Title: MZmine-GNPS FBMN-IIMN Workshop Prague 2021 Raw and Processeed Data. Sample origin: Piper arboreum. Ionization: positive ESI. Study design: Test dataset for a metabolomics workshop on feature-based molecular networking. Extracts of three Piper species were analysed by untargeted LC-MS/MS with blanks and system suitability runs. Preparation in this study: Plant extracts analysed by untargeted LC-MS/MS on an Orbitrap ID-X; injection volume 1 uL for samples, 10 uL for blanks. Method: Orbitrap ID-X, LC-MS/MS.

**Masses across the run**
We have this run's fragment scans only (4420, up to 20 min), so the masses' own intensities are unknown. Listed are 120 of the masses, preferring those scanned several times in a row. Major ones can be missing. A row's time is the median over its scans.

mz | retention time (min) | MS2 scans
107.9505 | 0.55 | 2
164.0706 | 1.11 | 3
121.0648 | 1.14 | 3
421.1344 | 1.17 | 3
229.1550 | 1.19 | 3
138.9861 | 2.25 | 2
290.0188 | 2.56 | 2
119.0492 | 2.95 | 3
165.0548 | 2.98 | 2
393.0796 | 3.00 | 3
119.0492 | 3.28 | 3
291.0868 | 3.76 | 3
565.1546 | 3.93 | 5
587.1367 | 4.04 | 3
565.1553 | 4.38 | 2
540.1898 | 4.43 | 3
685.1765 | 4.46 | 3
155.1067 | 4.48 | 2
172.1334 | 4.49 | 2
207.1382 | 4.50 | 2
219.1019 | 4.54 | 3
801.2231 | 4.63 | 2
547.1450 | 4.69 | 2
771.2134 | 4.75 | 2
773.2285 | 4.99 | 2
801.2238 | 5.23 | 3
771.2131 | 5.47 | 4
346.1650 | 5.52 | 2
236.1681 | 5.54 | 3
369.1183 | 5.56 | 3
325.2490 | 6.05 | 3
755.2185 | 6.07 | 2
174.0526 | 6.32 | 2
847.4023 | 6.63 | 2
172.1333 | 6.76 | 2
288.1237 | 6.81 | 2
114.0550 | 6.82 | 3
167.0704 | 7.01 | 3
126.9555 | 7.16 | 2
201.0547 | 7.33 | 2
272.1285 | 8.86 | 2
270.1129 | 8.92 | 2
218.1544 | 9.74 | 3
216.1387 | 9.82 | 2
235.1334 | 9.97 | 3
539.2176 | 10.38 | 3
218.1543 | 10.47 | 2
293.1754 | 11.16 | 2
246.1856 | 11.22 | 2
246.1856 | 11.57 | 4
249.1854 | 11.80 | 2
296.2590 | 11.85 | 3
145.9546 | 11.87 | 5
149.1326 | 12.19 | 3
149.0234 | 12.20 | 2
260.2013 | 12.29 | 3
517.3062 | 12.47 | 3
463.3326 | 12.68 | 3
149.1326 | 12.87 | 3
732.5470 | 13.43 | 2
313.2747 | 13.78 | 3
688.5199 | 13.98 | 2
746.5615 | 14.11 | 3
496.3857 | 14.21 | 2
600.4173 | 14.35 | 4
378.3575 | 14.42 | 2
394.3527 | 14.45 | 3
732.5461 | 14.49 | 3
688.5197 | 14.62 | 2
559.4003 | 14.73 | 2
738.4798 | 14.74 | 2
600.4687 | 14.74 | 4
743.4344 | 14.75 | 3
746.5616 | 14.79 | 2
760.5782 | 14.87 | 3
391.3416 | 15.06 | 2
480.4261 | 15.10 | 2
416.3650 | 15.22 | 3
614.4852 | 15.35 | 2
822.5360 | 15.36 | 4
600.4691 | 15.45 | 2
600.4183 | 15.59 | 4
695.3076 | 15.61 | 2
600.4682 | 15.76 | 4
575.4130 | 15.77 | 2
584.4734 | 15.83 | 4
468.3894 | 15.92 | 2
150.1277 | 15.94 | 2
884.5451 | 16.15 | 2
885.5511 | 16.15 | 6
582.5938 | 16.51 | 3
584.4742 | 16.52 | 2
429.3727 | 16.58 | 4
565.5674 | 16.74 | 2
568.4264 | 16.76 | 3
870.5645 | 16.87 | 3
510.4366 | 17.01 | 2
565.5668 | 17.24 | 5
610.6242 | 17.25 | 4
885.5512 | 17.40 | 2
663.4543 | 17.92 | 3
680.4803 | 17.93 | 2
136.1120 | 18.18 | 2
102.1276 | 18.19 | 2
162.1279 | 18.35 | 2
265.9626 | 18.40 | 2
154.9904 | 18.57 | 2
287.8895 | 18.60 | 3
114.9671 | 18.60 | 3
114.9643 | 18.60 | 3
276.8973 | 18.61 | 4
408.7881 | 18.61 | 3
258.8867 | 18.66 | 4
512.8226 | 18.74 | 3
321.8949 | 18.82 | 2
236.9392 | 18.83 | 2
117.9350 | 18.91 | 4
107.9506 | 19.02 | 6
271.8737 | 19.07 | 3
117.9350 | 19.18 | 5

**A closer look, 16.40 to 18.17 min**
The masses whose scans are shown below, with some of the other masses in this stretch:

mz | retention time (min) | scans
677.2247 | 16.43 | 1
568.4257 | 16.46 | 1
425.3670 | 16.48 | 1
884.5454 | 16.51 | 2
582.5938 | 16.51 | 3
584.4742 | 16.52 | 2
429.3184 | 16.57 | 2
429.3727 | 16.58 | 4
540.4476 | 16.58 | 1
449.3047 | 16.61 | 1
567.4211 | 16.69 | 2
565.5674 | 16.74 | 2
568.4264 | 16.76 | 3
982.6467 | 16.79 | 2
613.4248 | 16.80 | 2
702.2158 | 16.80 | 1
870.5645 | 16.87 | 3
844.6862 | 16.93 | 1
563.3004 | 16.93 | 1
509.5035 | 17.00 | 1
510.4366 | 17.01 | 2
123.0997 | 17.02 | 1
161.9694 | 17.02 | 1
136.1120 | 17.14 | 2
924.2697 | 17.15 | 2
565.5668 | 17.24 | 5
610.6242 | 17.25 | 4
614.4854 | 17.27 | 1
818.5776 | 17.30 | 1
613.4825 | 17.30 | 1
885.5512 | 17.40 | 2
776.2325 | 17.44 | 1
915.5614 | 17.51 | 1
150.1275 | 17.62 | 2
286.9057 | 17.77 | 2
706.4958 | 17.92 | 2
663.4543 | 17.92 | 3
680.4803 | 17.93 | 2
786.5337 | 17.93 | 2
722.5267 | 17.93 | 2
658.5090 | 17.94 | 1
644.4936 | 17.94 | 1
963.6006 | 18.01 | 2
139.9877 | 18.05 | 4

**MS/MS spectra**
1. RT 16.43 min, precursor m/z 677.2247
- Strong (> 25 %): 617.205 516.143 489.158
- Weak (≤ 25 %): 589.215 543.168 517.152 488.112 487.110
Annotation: No confident formula. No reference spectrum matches.

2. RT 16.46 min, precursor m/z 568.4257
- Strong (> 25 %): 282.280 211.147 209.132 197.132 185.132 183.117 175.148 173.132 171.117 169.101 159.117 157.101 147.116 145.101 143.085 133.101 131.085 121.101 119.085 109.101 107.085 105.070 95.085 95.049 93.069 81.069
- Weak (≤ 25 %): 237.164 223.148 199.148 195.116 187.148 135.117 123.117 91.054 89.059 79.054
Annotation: Small ions: 173.132 C13H17+, 171.117 C13H15+, 169.101 C13H13+, 159.117 C12H15+, 157.101 C12H13+, 147.116 C11H15+, 145.101 C11H13+, 143.085 C11H11+, 135.117 C10H15+, 133.101 C10H13+, 131.085 C10H11+, 123.117 C9H15+, 121.101 C9H13+, 119.085 C9H11+, 109.101 C8H13+, 107.085 C8H11+, 105.070 C8H9+, 95.085 C7H11+, 95.049 C6H7O+, 93.069 C7H9+, 91.054 C7H7+, 89.059 C4H9O2+, 81.069 C6H9+, 79.054 C6H7+. Commonly read as 91.054 (benzyl or tropylium), 89.059 (polyethylene glycol unit), though other structures fit. Ranked ion formulas (unconfirmed): C38H54N3O+ 0.18. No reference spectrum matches.

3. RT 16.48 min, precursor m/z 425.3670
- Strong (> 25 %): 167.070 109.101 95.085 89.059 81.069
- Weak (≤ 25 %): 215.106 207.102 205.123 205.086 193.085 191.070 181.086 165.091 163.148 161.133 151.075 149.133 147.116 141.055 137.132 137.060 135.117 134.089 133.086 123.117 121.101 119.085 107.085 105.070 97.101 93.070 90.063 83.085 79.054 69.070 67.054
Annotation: Best ion formula, uncertain: C22H50NO6+. What was isolated is the M+1 isotope of that ion.

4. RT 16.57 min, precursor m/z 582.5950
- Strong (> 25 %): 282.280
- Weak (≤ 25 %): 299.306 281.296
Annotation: Best ion formula, uncertain: C36H76N3O2+.

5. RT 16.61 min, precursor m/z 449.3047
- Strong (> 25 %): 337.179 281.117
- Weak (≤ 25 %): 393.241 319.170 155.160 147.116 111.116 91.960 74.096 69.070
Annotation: Ranked ion formulas (unconfirmed): C30H41O3+ 0.78. If C30H41O3+: fragments: 393.241 C26H33O3+, 337.179 C22H25O3+, 319.170 C22H23O2+, 281.117 C18H17O3+, 147.116 C11H15+, 111.116 C8H15+, 69.070 C5H9+. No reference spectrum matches.

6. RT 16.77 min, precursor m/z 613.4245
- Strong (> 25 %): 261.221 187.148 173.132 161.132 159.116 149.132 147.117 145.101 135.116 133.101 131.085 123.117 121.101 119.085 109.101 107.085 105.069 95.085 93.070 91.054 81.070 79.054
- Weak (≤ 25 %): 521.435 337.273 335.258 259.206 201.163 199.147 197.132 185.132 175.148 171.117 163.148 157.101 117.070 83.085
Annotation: Best ion formula, uncertain: C41H57O4+.
Peak formulas, by exact mass:
- 79.054 C6H7+
- 81.070 C6H9+
- 83.085 C6H11+
- 91.054 C7H7+
- 93.070 C7H9+
- 95.085 C7H11+
- 105.069 C8H9+
- 107.085 C8H11+
- 109.101 C8H13+
- 117.070 C9H9+
- 119.085 C9H11+
- 121.101 C9H13+
- 123.117 C9H15+
- 131.085 C10H11+
- 133.101 C10H13+
- 135.116 C10H15+
- 145.101 C11H13+
- 147.117 C11H15+
- 149.132 C11H17+
- 157.101 C12H13+
- 159.116 C12H15+
- 161.132 C12H17+
- 163.148 C12H19+
- 171.117 C13H15+
- 173.132 C13H17+
- 175.148 C13H19+
- 185.132 C14H17+
- 187.148 C14H19+
- 197.132 C15H17+
- 199.147 C15H19+
- 201.163 C15H21+
- 259.206 C18H27O+
- 261.221 C18H29O+
- 335.258 C21H35O3+
- 337.273 C21H37O3+

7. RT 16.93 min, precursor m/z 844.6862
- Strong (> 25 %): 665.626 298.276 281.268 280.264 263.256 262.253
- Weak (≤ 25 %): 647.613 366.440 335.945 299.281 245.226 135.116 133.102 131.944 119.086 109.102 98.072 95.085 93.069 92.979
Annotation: Best ion formula, uncertain: C48H94NO10+. A better scan would help confirm this.

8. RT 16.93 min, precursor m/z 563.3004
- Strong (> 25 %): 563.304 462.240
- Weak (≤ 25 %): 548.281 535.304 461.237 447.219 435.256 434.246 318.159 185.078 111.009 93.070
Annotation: Mass differences fit CO to 535.304. Small ions: 93.070 C7H9+. No confident formula. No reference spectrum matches.

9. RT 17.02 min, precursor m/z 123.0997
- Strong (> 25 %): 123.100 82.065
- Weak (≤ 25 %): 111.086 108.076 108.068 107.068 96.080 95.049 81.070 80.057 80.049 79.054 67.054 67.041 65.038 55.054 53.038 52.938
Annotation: No confident formula. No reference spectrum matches.

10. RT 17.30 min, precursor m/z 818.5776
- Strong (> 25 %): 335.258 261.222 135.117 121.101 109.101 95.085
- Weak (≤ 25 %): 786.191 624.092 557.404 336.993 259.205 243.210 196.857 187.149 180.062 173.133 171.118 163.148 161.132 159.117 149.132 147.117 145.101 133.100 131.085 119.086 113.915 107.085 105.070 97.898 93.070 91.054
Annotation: Small ions: 173.133 C13H17+, 163.148 C12H19+, 161.132 C12H17+, 159.117 C12H15+, 149.132 C11H17+, 147.117 C11H15+, 145.101 C11H13+, 135.117 C10H15+, 133.100 C10H13+, 131.085 C10H11+, 121.101 C9H13+, 119.086 C9H11+, 109.101 C8H13+, 107.085 C8H11+, 105.070 C8H9+, 95.085 C7H11+, 93.070 C7H9+, 91.054 C7H7+. No confident formula. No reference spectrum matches.

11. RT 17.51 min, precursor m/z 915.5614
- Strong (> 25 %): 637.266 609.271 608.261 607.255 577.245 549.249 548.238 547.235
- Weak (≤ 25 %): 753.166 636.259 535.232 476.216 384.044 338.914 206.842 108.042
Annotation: Best ion formula, uncertain: C56H75N4O7+.
Peak formulas, by exact mass:
- 476.216 C27H30N3O5+
- 535.232 C32H31N4O4+
- 548.238 C30H34N3O7+
- 549.249 C33H33N4O4+
- 577.245 C34H33N4O5+
- 607.255 C35H35N4O6+
- 608.261 C37H38NO7+
- 609.271 C35H37N4O6+
- 636.259 C36H36N4O7+•
- 637.266 C36H37N4O7+

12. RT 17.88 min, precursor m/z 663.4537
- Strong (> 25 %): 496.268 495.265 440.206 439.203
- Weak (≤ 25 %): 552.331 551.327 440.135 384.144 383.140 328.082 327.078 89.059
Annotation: Tentatively Tris(2,4-di-tert-butylphenyl)phosphate, CC(C)(C)c1ccc(OP(=O)(Oc2ccc(C(C)(C)C)cc2C(C)(C)C)Oc2ccc(C(C)(C)C)cc2C(C)(C)C)c(C(C)(C)C)c1 (C42H63O4P, [M+H]+). Much of the strong signal is not assigned to this ion.

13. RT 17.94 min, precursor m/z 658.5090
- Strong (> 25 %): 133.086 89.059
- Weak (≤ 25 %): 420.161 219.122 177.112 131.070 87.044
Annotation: C33H72NO11+; most likely C33H68O11 as [M+NH4]+. No structure assigned.
Peak formulas, by exact mass:
- 87.044 C4H7O2+
- 89.059 C4H9O2+
- 133.086 C6H13O3+
- 177.112 C8H17O4+
Ranked candidates for C33H68O11 [M+NH4]+:
- C13-Alcohol-10-ethoxylate, CCCCCCCCCCCCCOCCOCCOCCOCCOCCOCCOCCOCCOCCOCCO (12%)
- CCCCCCCCCCCC(C)OCCOCCOCCOCCOCCOCCOCCOCCOCCOCCO (12%)
- CC(C)CCCCCCCCCCOCCOCCOCCOCCOCCOCCOCCOCCOCCOCCO (5%)
- none of these (71%)

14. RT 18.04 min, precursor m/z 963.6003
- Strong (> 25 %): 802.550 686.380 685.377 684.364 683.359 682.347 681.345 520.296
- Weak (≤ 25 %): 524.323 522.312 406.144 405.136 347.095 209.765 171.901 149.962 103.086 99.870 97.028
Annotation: Small ions: 103.086 C4H11N2O+, 97.028 C5H5O2+. No confident formula. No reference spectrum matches.

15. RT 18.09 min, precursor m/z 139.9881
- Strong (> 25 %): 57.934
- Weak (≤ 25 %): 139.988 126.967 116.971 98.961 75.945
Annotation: Reads as inorganic or metal-containing ion.

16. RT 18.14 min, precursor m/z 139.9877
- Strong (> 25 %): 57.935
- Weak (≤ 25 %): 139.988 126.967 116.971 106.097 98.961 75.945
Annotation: Reads as inorganic or metal-containing ion.

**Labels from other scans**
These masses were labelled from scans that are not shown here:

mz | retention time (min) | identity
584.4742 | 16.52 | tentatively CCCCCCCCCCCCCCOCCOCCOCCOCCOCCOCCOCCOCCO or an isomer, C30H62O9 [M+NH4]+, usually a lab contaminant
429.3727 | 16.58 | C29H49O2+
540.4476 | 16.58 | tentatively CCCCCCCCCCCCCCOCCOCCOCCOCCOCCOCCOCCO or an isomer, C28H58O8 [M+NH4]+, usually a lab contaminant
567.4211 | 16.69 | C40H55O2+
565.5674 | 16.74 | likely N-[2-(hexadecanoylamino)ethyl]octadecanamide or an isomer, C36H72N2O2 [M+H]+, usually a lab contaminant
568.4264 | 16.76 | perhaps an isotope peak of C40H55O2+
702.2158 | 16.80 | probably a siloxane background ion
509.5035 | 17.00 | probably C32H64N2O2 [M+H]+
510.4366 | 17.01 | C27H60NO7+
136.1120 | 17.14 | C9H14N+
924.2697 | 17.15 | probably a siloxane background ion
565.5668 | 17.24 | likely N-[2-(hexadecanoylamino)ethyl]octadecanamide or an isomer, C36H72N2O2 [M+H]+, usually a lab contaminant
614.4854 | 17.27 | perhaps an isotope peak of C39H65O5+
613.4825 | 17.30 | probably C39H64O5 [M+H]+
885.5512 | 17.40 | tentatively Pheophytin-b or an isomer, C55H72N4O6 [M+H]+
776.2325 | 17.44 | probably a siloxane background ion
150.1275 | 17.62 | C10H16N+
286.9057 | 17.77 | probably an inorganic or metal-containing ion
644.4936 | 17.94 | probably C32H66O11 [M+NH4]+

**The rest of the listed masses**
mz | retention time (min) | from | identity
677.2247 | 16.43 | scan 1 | unlabelled
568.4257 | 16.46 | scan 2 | unlabelled
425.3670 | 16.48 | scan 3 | perhaps an isotope peak of C22H50NO6+
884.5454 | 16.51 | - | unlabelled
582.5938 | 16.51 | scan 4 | tentatively C36H76N3O2+
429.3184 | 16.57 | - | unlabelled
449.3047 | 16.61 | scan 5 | unlabelled
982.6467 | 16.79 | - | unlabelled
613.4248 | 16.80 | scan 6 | tentatively C41H57O4+
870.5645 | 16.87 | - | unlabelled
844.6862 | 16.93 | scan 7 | tentatively C48H94NO10+
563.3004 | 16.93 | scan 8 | unlabelled
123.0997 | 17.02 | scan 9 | unlabelled
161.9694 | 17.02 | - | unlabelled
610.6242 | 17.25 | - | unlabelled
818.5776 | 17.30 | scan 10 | unlabelled
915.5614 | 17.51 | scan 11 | tentatively C56H75N4O7+
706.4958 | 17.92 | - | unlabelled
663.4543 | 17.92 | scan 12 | tentatively Tris(2,4-di-tert-butylphenyl)phosphate, C42H63O4P [M+H]+ (the spectrum may be mixed), usually a lab contaminant
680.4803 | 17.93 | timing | probably [M+NH4]+ of the molecule that gives 663.4543 (tentatively Tris(2,4-di-tert-butylphenyl)phosphate), usually a lab contaminant
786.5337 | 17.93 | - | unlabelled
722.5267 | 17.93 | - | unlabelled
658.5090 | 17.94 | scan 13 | probably C33H68O11 [M+NH4]+
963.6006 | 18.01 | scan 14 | unlabelled
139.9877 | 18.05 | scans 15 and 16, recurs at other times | probably an inorganic or metal-containing ion (perhaps background, or a peak's tail)

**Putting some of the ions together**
- At 17.92 min, 2 masses probably come from one molecule, tentatively Tris(2,4-di-tert-butylphenyl)phosphate (C42H63O4P), usually a lab contaminant: 663.4543 [M+H]+ and 680.4803 [M+NH4]+.